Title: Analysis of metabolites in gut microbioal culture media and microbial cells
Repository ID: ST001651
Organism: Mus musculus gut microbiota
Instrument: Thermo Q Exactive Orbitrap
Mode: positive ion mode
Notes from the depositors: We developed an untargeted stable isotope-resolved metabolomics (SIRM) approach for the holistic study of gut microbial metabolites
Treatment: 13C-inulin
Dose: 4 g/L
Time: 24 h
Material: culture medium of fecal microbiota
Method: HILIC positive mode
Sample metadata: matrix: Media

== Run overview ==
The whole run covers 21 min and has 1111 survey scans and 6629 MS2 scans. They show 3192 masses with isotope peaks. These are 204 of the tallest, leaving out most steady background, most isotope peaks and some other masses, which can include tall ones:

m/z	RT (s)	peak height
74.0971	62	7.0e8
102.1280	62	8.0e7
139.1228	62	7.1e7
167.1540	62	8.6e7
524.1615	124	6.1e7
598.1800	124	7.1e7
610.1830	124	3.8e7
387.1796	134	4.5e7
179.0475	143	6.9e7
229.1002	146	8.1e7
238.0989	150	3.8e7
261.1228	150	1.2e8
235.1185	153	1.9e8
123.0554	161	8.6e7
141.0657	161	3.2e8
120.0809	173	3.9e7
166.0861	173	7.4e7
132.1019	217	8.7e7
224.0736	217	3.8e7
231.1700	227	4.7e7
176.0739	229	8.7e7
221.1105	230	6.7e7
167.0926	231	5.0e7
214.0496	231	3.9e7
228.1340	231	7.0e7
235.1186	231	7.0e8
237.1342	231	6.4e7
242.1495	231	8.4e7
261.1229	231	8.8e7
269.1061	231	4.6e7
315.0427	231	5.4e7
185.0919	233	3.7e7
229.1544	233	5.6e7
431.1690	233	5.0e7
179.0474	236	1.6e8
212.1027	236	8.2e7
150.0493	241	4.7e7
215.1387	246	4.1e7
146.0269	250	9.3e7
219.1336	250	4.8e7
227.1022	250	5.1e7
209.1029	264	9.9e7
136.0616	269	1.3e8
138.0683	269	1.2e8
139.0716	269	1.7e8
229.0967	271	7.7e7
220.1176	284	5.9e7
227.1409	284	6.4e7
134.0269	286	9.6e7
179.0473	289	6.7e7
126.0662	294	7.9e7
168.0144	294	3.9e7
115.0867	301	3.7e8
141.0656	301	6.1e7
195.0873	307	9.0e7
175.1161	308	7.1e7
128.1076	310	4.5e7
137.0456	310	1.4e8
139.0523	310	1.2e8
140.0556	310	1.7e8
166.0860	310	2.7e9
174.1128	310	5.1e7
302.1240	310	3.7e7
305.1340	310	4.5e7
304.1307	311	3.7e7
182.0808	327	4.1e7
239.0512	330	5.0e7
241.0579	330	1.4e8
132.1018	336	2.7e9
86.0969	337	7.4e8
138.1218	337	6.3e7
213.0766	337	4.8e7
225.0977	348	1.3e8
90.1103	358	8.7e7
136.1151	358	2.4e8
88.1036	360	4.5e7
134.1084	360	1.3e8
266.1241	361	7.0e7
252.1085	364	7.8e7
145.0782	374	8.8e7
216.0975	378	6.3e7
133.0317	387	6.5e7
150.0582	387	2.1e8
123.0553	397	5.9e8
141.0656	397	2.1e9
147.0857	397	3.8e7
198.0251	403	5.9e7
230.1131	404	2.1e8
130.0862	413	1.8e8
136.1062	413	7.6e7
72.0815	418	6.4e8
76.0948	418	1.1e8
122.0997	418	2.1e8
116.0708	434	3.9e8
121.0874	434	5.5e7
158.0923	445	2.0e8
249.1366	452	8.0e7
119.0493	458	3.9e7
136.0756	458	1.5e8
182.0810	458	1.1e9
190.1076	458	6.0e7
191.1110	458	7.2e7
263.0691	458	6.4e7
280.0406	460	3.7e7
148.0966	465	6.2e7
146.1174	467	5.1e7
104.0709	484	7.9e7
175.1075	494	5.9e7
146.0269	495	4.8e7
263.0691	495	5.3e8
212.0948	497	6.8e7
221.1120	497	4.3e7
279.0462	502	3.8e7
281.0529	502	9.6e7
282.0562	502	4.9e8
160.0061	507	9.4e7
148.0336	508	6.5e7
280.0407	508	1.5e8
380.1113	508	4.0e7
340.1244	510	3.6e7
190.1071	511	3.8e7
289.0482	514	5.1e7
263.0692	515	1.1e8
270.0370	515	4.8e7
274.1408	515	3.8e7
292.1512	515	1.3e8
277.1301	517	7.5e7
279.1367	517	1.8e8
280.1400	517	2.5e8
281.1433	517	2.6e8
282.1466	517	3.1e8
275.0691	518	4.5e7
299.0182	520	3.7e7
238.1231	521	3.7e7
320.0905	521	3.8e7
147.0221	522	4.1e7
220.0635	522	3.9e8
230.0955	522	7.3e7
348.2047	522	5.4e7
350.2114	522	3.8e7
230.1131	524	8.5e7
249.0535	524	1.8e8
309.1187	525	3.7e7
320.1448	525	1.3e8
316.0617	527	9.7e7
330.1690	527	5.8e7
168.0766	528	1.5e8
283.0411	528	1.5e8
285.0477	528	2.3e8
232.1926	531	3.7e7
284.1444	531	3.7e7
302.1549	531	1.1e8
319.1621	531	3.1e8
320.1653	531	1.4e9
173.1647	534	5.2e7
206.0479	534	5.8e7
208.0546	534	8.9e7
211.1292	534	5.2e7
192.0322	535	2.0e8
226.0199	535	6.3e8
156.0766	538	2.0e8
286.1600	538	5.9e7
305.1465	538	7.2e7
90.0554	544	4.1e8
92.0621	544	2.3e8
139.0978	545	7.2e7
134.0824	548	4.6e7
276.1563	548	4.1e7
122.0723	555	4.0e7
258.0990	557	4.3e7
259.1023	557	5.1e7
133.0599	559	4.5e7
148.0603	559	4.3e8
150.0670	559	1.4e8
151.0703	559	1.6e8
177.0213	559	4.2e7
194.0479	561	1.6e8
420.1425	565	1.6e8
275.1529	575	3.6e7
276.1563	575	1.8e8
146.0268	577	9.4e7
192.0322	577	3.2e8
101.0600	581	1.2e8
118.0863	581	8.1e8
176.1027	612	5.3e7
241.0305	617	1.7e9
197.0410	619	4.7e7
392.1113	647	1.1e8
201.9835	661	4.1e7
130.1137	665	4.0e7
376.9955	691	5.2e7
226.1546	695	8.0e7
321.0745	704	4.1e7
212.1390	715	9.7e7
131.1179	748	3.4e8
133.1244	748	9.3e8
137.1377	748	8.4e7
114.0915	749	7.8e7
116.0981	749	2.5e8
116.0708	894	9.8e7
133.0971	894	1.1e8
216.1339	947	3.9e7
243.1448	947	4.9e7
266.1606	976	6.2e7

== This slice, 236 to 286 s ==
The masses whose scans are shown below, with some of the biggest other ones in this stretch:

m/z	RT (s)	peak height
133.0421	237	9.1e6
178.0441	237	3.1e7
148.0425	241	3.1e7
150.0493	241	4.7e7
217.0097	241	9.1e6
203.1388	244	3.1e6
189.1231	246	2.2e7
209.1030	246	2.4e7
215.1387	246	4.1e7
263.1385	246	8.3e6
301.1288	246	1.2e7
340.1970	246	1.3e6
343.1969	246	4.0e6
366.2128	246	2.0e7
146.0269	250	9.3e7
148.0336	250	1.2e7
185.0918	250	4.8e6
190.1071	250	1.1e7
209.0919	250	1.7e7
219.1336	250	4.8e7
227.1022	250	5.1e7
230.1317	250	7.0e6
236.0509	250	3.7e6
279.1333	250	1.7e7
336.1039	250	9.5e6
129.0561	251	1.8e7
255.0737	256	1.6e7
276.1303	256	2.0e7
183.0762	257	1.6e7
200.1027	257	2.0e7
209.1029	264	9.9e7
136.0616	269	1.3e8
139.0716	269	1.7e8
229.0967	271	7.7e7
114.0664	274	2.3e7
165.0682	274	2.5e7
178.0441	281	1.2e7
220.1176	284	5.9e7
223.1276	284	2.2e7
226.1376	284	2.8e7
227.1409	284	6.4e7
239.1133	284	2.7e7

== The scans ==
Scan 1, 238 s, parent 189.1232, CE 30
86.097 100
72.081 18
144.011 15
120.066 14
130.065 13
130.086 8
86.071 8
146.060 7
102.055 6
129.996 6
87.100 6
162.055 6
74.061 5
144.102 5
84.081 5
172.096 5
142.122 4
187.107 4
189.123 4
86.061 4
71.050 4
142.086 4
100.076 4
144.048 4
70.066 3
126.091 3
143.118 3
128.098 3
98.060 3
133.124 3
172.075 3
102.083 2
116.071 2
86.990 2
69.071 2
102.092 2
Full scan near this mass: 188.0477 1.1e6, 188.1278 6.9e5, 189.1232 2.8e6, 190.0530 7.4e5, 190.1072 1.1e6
Ion C8H17N2O3+, likely [M+H]+ of C8H16N2O3; structure open. Likely class: Carboxylic acids and derivatives.
Annotated peaks:
- 72.081: C4H10N+
- 74.061: C3H8NO+
- 84.081: C5H10N+
- 86.097: C5H12N+
- 102.055: C4H8NO2+ (loss of C4H9NO)
- 120.066: C4H10NO3+ (loss of C4H7N)
- 130.086: C6H12NO2+ (loss of C2H5NO)
- 144.102: C7H14NO2+ (loss of CH3NO)
- 172.096: C8H14NO3+ (loss of NH3)
- 189.123: precursor

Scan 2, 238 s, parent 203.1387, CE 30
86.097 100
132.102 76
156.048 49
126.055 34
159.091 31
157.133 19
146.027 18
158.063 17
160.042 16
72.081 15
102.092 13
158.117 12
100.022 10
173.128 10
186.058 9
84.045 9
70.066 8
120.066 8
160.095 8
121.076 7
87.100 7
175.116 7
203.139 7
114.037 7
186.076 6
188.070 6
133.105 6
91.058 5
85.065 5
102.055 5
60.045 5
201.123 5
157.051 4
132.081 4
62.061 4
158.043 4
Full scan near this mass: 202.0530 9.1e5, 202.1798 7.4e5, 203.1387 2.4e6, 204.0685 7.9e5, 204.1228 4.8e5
The ion is C9H19N2O3+.
Annotated peaks:
- 60.045: C2H6NO+
- 62.061: C2H8NO+
- 70.066: C4H8N+
- 72.081: C4H10N+
- 84.045: C4H6NO+
- 85.065: C5H9O+
- 86.097: C5H12N+
- 102.055: C4H8NO2+
- 102.092: C5H12NO+
- 120.066: C4H10NO3+ (loss of C5H9N)
- 121.076: C7H9N2+
- 126.055: C6H8NO2+
- 132.081: C9H10N+
- 132.102: C6H14NO2+ (loss of C3H5NO)
- 157.133: C8H17N2O+ (loss of CH2O2)
- 158.117: C8H16NO2+ (loss of CH3NO)
- 173.128: C8H17N2O2+ (loss of CH2O)
- 203.139: precursor
Ranked candidates for C9H18N2O3 [M+H]+:
- Ala-Ile, CCC(C)C(NC(=O)C(C)N)C(=O)O (0.14)
- Ala-Leu, CC(C)CC(NC(=O)C(C)N)C(=O)O (0.11)
- other (0.75)

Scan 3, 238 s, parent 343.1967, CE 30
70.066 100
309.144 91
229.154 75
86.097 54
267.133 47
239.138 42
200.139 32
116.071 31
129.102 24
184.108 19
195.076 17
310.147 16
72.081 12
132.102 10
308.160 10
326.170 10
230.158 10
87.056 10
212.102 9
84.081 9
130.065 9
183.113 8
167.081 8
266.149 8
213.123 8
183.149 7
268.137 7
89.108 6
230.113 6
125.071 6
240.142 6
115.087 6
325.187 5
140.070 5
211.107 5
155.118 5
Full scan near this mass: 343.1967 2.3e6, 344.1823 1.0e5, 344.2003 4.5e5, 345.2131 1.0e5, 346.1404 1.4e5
Tentatively Asn-Pro-Ile, CCC(C)C(NC(=O)C1CCCN1C(=O)C(N)CC(N)=O)C(=O)O or a related isomer (C15H26N4O5, [M+H]+).
Annotated peaks:
- 70.066: C4H8N+
- 72.081: C4H10N+
- 84.081: C5H10N+
- 86.097: C5H12N+
- 87.056: C3H7N2O+
- 89.108: C4H13N2+
- 115.087: C5H11N2O+
- 116.071: C5H10NO2+
- 125.071: C6H9N2O+
- 129.102: C6H13N2O+
- 130.065: C9H8N+
- 132.102: C6H14NO2+
- 140.070: C7H10NO2+
- 155.118: C8H15N2O+
- 167.081: C8H11N2O2+
- 183.113: C9H15N2O2+
- 183.149: C10H19N2O+
- 184.108: C8H14N3O2+
- 195.076: C9H11N2O3+
- 200.139: C9H18N3O2+
- 211.107: C10H15N2O3+
- 212.102: C9H14N3O3+
- 213.123: C10H17N2O3+
- 229.154: C11H21N2O3+
- 230.113: C9H16N3O4+
- 239.138: C12H19N2O3+
- 266.149: C13H20N3O3+ (loss of C2H7NO2)
- 267.133: C13H19N2O4+ (loss of C2H8N2O)
- 308.160: C15H22N3O4+ (loss of H2O + NH3)
- 325.187: C15H25N4O4+ (loss of H2O)
- 326.170: C15H24N3O5+ (loss of NH3)
Ranked candidates for C15H26N4O5 [M+H]+:
- Asn-Pro-Ile, CCC(C)C(NC(=O)C1CCCN1C(=O)C(N)CC(N)=O)C(=O)O (0.14)
- Asn-Pro-Leu, CC(C)CC(NC(=O)C1CCCN1C(=O)C(N)CC(N)=O)C(=O)O (0.08)
- other (0.78)

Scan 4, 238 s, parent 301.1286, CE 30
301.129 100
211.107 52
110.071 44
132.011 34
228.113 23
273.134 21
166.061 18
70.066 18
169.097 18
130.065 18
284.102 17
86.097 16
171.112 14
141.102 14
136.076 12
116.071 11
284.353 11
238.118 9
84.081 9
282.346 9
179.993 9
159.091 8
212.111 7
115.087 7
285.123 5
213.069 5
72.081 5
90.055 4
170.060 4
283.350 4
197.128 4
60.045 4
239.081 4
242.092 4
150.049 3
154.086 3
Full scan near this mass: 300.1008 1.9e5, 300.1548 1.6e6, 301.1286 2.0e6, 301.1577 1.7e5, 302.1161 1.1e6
The ion is C15H17N4O3+. A better scan would help confirm this.
Annotated peaks:
- 60.045: C2H6NO+
- 70.066: C4H8N+
- 72.081: C4H10N+
- 84.081: C5H10N+
- 86.097: C5H12N+
- 90.055: C3H8NO2+
- 110.071: C5H8N3+
- 115.087: C5H11N2O+
- 116.071: C5H10NO2+
- 130.065: C9H8N+
- 136.076: C8H10NO+
- 141.102: C7H13N2O+
- 154.086: C8H12NO2+
- 159.091: C10H11N2+
- 166.061: C7H8N3O2+
- 169.097: C8H13N2O2+
- 170.060: C11H8NO+
- 228.113: C13H14N3O+ (loss of C2H3NO2)
- 239.081: C14H11N2O2+ (loss of CH6N2O)
- 242.092: C13H12N3O2+ (loss of C2H5NO)
- 273.134: C14H17N4O2+ (loss of CO)
- 284.102: C15H14N3O3+ (loss of NH3)
- 301.129: precursor
Ranked candidates for C15H18N4O4 [M+H-H2O]+:
- YH dipeptide, NC(Cc1ccc(O)cc1)C(=O)NC(Cc1cnc[nH]1)C(=O)O (0.19)
- histidyltyrosine, NC(Cc1cnc[nH]1)C(=O)NC(Cc1ccc(O)cc1)C(=O)O (0.04)
- other (0.77)

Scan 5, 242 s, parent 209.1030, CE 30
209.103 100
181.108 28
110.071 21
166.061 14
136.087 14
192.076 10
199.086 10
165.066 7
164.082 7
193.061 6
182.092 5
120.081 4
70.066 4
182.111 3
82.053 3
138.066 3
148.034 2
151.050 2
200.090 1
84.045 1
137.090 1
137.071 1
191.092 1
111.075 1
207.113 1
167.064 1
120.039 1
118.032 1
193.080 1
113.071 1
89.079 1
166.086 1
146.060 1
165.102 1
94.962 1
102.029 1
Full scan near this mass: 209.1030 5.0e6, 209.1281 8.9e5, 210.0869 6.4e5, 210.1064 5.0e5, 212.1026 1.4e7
The ion is C9H13N4O2+. Likely class: Carboxylic acids and derivatives.
Annotated peaks:
- 70.066: C4H8N+
- 84.045: C4H6NO+
- 110.071: C5H8N3+ (loss of C4H5NO2)
- 120.081: C8H10N+ (loss of CH3N3O2)
- 136.087: C7H10N3+ (loss of C2H3NO2)
- 137.071: C7H9N2O+ (loss of C2H4N2O)
- 138.066: C6H8N3O+ (loss of C3H5NO)
- 151.050: C7H7N2O2+ (loss of C2H6N2)
- 164.082: C8H10N3O+ (loss of CH3NO)
- 165.066: C8H9N2O2+ (loss of CH4N2)
- 166.061: C7H8N3O2+ (loss of C2H5N)
- 181.108: C8H13N4O+ (loss of CO)
- 182.092: C8H12N3O2+ (loss of HCN)
- 192.076: C9H10N3O2+ (loss of NH3)
- 209.103: precursor

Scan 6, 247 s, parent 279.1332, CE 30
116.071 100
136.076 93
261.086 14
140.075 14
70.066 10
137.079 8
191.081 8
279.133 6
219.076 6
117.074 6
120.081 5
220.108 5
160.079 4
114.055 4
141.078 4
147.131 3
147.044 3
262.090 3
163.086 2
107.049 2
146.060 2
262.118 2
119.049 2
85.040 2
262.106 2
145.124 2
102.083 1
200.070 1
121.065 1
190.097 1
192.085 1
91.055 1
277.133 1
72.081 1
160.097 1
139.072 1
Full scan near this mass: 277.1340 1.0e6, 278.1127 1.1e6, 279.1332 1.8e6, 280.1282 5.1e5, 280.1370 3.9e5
C14H18N2O4, [M+H]+: tyrosyl-proline or an isomer (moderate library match). NC(Cc1ccc(O)cc1)C(=O)N1CCCC1C(=O)O. Belongs to Organic acids and derivatives / Carboxylic acids and derivatives.
Annotated peaks:
- 70.066: C4H8N+
- 72.081: C4H10N+
- 91.055: C7H7+
- 114.055: C5H8NO2+
- 116.071: C5H10NO2+
- 119.049: C8H7O+
- 120.081: C8H10N+
- 121.065: C8H9O+
- 136.076: C8H10NO+
- 147.044: C9H7O2+
- 279.133: precursor

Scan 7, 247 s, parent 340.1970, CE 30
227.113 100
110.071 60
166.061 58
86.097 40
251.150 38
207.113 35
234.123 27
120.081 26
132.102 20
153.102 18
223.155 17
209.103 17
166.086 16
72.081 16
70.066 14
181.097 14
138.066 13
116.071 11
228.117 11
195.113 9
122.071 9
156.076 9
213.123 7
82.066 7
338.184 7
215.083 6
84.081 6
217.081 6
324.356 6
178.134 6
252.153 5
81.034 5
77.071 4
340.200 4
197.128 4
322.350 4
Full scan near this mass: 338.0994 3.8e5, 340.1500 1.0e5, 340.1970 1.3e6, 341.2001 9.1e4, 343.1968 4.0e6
Tentatively CCC(C)C(N)C(=O)NC(Cc1cnc[nH]1)C(=O)NC(C)C(=O)O or a related isomer (C15H25N5O4, [M+H]+). Likely class: Polypeptides.
Annotated peaks:
- 70.066: C4H8N+
- 72.081: C4H10N+
- 77.071: C2H9N2O+
- 81.034: C5H5O+
- 82.066: C5H8N+
- 84.081: C5H10N+
- 86.097: C5H12N+
- 110.071: C5H8N3+
- 116.071: C5H10NO2+
- 120.081: C8H10N+
- 122.071: C6H8N3+
- 132.102: C6H14NO2+
- 138.066: C6H8N3O+
- 153.102: C8H13N2O+
- 156.076: C6H10N3O2+
- 166.061: C7H8N3O2+
- 166.086: C9H12NO2+
- 178.134: C10H16N3+
- 181.097: C9H13N2O2+
- 195.113: C10H15N2O2+
- 207.113: C11H15N2O2+
- 209.103: C9H13N4O2+
- 213.123: C10H17N2O3+
- 215.083: C12H11N2O2+
- 223.155: C11H19N4O+
- 227.113: C9H15N4O3+
- 234.123: C12H16N3O2+
- 251.150: C12H19N4O2+ (loss of C3H7NO2)
- 340.200: precursor
Ranked candidates for C15H25N5O4 [M+H]+:
- CCC(C)C(N)C(=O)NC(Cc1cnc[nH]1)C(=O)NC(C)C(=O)O (0.09)
- CC(C)CC(N)C(=O)NC(Cc1cnc[nH]1)C(=O)NC(C)C(=O)O (0.05)
- other (0.86)

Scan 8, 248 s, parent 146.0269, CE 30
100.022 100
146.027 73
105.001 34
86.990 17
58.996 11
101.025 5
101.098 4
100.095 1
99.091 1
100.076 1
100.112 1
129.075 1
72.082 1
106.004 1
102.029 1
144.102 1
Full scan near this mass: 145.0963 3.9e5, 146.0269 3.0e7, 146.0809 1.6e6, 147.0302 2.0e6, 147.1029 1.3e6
The ion is C5H8NO2S+.
Annotated peaks:
- 58.996: C2H3S+ (loss of C3H5NO2)
- 86.990: C3H3OS+ (loss of C2H5NO)
- 100.022: C4H6NS+ (loss of CH2O2)
- 105.001: C3H5O2S+ (loss of C2H3N)
- 146.027: precursor

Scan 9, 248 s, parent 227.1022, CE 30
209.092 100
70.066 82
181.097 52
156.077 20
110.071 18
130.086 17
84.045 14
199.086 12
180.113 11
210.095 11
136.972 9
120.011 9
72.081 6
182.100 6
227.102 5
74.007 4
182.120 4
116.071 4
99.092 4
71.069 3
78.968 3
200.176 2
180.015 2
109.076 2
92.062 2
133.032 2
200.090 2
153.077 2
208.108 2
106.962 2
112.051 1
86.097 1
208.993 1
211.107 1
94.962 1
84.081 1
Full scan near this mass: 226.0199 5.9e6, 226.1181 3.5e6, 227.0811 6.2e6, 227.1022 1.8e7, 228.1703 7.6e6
Tentatively Cyclo(Pro-Glu), O=C(O)CCC1NC(=O)C2CCCN2C1=O or a related isomer (C10H14N2O4, [M+H]+). Likely class: Carboxylic acids and derivatives.
Annotated peaks:
- 70.066: C4H8N+
- 72.081: C4H10N+
- 84.045: C4H6NO+
- 130.086: C6H12NO2+ (loss of C4H3NO2)
- 181.097: C9H13N2O2+ (loss of CH2O2)
- 209.092: C10H13N2O3+ (loss of H2O)
- 227.102: precursor
Ranked candidates for C10H14N2O4 [M+H]+:
- Cyclo(Pro-Glu), O=C(O)CCC1NC(=O)C2CCCN2C1=O (0.29)
- other (0.71)

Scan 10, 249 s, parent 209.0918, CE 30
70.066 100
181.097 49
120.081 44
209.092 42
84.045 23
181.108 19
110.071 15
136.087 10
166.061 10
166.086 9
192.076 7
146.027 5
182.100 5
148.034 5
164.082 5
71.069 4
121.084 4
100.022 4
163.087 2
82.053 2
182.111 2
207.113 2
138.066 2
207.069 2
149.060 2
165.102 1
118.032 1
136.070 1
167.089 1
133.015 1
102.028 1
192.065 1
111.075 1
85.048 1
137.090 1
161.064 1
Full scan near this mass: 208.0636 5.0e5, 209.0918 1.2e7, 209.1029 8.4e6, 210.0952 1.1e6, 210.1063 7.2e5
Elutes with scan 9, and the two masses fit one molecule, C10H14N2O4, as [M+H]+ there and [M+H-H2O]+ here. So this ion is probably C10H13N2O3+.
Annotated peaks:
- 70.066: C4H8N+
- 84.045: C4H6NO+
- 120.081: C8H10N+ (loss of C2H3NO3)
- 166.086: C9H12NO2+ (loss of HNCO)
- 181.097: C9H13N2O2+ (loss of CO)
- 209.092: precursor
Ranked candidates:
- Cyclo(Pro-Glu), O=C(O)CCC1NC(=O)C2CCCN2C1=O as [M+H-H2O]+ (0.22)
- 1,7-diazatricyclo[7.3.0.03,7]dodecane-2,6,8-trione, O=C1C2CCC(=O)N2C(=O)C2CCCN12 as [M+H]+ (0.04)
- CC1NC(C(=O)N2CCCC2C(=O)O)=CO1 as [M+H-H2O]+ (0.04)
- other (0.70)

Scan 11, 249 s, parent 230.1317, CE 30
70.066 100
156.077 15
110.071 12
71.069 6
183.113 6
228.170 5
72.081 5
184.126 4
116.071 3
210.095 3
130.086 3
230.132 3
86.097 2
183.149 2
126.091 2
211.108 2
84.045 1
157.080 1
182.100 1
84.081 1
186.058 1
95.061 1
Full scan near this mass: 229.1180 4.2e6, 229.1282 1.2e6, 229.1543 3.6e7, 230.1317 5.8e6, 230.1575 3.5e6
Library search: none. Formula candidates: C10H20N3OS+ 0.23. Fragments with one fitting formula: 110.071 C5H8N3+, 70.066 C4H8N+. Often a marker: 70.066 (proline immonium); isomers are possible.

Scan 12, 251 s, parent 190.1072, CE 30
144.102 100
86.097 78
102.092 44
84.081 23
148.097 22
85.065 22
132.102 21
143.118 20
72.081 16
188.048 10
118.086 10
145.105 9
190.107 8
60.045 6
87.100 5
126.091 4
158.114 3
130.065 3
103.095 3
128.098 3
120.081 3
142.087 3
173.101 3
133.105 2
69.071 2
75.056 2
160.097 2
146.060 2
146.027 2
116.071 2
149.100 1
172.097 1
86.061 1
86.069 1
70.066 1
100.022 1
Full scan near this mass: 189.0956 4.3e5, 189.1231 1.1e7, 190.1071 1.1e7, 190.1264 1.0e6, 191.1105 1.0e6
The ion is C8H16NO4+. Likely class: Carboxylic acids and derivatives.
Annotated peaks:
- 60.045: C2H6NO+
- 72.081: C4H10N+
- 84.081: C5H10N+
- 85.065: C5H9O+
- 86.097: C5H12N+
- 102.092: C5H12NO+ (loss of C3H4O3)
- 118.086: C5H12NO2+ (loss of C3H4O2)
- 132.102: C6H14NO2+ (loss of C2H2O2)
- 144.102: C7H14NO2+ (loss of CH2O2)
- 148.097: C6H14NO3+ (loss of C2H2O)
- 190.107: precursor

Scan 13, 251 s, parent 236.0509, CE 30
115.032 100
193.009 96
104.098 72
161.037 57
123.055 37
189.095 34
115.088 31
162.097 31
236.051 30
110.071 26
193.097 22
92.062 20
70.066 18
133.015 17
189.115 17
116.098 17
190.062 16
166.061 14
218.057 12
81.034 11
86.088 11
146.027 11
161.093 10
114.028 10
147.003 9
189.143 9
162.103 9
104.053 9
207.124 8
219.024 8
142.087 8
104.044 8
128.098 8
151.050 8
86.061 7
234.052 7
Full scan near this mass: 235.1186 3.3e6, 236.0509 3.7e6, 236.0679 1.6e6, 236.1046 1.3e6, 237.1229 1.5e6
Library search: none. No formula scored well. Fragments with one fitting formula: 110.071 C5H8N3+, 81.034 C5H5O+, 70.066 C4H8N+. Often a marker: 110.071 (histidine immonium), 70.066 (proline immonium); isomers are possible. The spectrum may be mixed.

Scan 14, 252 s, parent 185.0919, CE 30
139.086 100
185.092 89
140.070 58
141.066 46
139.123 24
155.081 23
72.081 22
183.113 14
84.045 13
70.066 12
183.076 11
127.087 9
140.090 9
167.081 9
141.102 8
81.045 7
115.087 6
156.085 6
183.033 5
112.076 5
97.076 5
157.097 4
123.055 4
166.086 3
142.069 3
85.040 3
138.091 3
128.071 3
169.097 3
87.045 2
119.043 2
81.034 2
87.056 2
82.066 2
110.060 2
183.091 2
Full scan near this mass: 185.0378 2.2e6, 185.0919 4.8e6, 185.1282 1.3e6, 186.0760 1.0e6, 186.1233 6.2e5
The ion is C8H13N2O3+.
Annotated peaks:
- 70.066: C4H8N+
- 72.081: C4H10N+
- 81.045: C4H5N2+
- 84.045: C4H6NO+
- 97.076: C5H9N2+ (loss of C3H4O3)
- 112.076: C6H10NO+ (loss of C2H3NO2)
- 115.087: C5H11N2O+ (loss of C3H2O2)
- 123.055: C6H7N2O+ (loss of C2H6O2)
- 127.087: C6H11N2O+ (loss of C2H2O2)
- 139.086: C7H11N2O+ (loss of CH2O2)
- 140.070: C7H10NO2+ (loss of CH3NO)
- 141.066: C6H9N2O2+ (loss of C2H4O)
- 141.102: C7H13N2O+ (loss of CO2)
- 155.081: C7H11N2O2+ (loss of CH2O)
- 157.097: C7H13N2O2+ (loss of CO)
- 167.081: C8H11N2O2+ (loss of H2O)
- 185.092: precursor

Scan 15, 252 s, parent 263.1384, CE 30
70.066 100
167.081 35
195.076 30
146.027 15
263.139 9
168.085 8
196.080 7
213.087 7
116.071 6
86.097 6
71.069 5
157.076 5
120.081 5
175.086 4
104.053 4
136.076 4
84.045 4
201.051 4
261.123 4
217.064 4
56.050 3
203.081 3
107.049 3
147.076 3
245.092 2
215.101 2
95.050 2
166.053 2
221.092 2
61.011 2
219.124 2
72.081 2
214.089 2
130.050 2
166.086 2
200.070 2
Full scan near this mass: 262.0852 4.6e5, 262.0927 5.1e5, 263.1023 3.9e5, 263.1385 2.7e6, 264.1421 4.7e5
Best ion formula, uncertain: C14H19N2O3+. Likely class: Carboxylic acids and derivatives.
Annotated peaks:
- 70.066: C4H8N+
- 86.097: C5H12N+
- 116.071: C5H10NO2+
- 120.081: C8H10N+
- 157.076: C10H9N2+
- 167.081: C8H11N2O2+ (loss of C6H8O)
- 175.086: C10H11N2O+ (loss of C4H8O2)
- 195.076: C9H11N2O3+ (loss of C5H8)
- 263.139: precursor
Ranked candidates for C14H18N2O3 [M+H]+:
- Prolylyphenylalanine, O=C(O)C(Cc1ccccc1)NC(=O)C1CCCN1 (0.15)
- other (0.85)

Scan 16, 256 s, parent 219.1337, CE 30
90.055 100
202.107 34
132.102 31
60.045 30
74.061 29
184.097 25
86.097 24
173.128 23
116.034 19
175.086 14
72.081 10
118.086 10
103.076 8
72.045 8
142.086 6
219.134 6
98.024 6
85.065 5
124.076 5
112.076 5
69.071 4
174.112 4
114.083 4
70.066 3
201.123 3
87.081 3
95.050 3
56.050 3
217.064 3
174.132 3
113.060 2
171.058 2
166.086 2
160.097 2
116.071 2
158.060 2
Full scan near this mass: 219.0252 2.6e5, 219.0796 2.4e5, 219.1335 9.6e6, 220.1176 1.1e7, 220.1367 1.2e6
Tentatively Pantothenamide, CC(C)(CO)C(O)C(=O)NCCC(N)=O or a related isomer (C9H18N2O4, [M+H]+). Likely class: Carboxylic acids and derivatives.
Annotated peaks:
- 60.045: C2H6NO+
- 72.045: C3H6NO+
- 72.081: C4H10N+
- 74.061: C3H8NO+
- 85.065: C5H9O+
- 86.097: C5H12N+
- 90.055: C3H8NO2+
- 98.024: C4H4NO2+
- 103.076: C5H11O2+
- 112.076: C6H10NO+
- 116.034: C4H6NO3+
- 118.086: C5H12NO2+
- 124.076: C7H10NO+
- 132.102: C6H14NO2+ (loss of C3H5NO2)
- 142.086: C7H12NO2+ (loss of C2H7NO2)
- 173.128: C8H17N2O2+ (loss of CH2O2)
- 184.097: C9H14NO3+ (loss of H2O + NH3)
- 202.107: C9H16NO4+ (loss of NH3)
- 219.134: precursor
Ranked candidates for C9H18N2O4 [M+H]+:
- Pantothenamide, CC(C)(CO)C(O)C(=O)NCCC(N)=O (0.28)
- CC(C)(CN)C(O)C(=O)NCCC(=O)O (0.04)
- other (0.68)

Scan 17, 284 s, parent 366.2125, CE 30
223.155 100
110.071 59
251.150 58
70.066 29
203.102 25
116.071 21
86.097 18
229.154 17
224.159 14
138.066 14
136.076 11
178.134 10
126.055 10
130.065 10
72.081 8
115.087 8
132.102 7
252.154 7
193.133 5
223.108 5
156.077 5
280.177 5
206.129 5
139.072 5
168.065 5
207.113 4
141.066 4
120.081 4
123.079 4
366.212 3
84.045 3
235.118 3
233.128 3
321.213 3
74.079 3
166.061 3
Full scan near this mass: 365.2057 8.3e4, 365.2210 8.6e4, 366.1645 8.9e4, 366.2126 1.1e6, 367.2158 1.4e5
Ion C17H28N5O4+, likely [M+H]+ of C17H27N5O4; structure open. Likely class: Carboxylic acids and derivatives.
Annotated peaks:
- 70.066: C4H8N+
- 72.081: C4H10N+
- 86.097: C5H12N+
- 110.071: C5H8N3+
- 115.087: C5H11N2O+
- 116.071: C5H10NO2+
- 126.055: C6H8NO2+
- 130.065: C9H8N+
- 132.102: C6H14NO2+
- 136.076: C8H10NO+
- 138.066: C6H8N3O+
- 156.077: C6H10N3O2+
- 168.065: C8H10NO3+
- 178.134: C10H16N3+
- 193.133: C11H17N2O+
- 203.102: C8H15N2O4+
- 206.129: C11H16N3O+
- 207.113: C11H15N2O2+
- 223.108: C11H15N2O3+
- 223.155: C11H19N4O+
- 229.154: C11H21N2O3+
- 251.150: C12H19N4O2+
- 280.177: C13H22N5O2+ (loss of C4H6O2)
- 366.212: precursor
Ranked candidates for C17H27N5O4 [M+H]+:
- CCC(C)C(NC(=O)C(N)Cc1cnc[nH]1)C(=O)N1CCCC1C(=O)O (0.17)
- CC(C)CC(NC(=O)C(N)Cc1cnc[nH]1)C(=O)N1CCCC1C(=O)O (0.16)
- other (0.67)

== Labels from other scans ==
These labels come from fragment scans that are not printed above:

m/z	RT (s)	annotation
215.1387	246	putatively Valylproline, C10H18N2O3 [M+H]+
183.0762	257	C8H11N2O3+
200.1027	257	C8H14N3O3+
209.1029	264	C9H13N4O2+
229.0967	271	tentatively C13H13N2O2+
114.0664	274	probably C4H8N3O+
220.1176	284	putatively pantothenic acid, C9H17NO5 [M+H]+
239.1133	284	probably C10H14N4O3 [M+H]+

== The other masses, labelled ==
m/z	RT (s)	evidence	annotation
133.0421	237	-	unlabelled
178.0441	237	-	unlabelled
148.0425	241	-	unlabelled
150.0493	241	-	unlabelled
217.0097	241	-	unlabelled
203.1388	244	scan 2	C9H19N2O3+
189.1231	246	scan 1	probably C8H16N2O3 [M+H]+
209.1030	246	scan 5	C9H13N4O2+
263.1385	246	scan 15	tentatively C14H19N2O3+
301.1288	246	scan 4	probably C15H17N4O3+
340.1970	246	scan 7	tentatively CCC(C)C(N)C(=O)NC(Cc1cnc[nH]1)C(=O)NC(C)C(=O)O or an isomer, C15H25N5O4 [M+H]+
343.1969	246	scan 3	tentatively Asn-Pro-Ile or an isomer, C15H26N4O5 [M+H]+
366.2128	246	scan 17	probably C17H27N5O4 [M+H]+
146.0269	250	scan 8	C5H8NO2S+
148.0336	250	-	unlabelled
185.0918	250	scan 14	C8H13N2O3+
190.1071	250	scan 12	C8H16NO4+
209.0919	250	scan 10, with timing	probably [M+H-H2O]+ of the molecule that gives 227.1022 (tentatively Cyclo(Pro-Glu) or an isomer)
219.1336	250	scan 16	tentatively Pantothenamide or an isomer, C9H18N2O4 [M+H]+
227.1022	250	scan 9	tentatively Cyclo(Pro-Glu) or an isomer, C10H14N2O4 [M+H]+
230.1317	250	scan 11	unlabelled
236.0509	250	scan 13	unlabelled
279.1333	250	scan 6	tentatively tyrosyl-proline or an isomer, C14H18N2O4 [M+H]+
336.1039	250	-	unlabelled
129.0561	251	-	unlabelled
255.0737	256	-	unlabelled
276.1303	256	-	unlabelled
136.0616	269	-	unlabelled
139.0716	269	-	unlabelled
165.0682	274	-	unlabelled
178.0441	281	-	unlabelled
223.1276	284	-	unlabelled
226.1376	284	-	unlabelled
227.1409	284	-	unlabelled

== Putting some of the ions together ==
- At 250 s, 2 masses probably come from one molecule, tentatively Cyclo(Pro-Glu) or an isomer (C10H14N2O4): 227.1022 [M+H]+ and 209.0919 [M+H-H2O]+.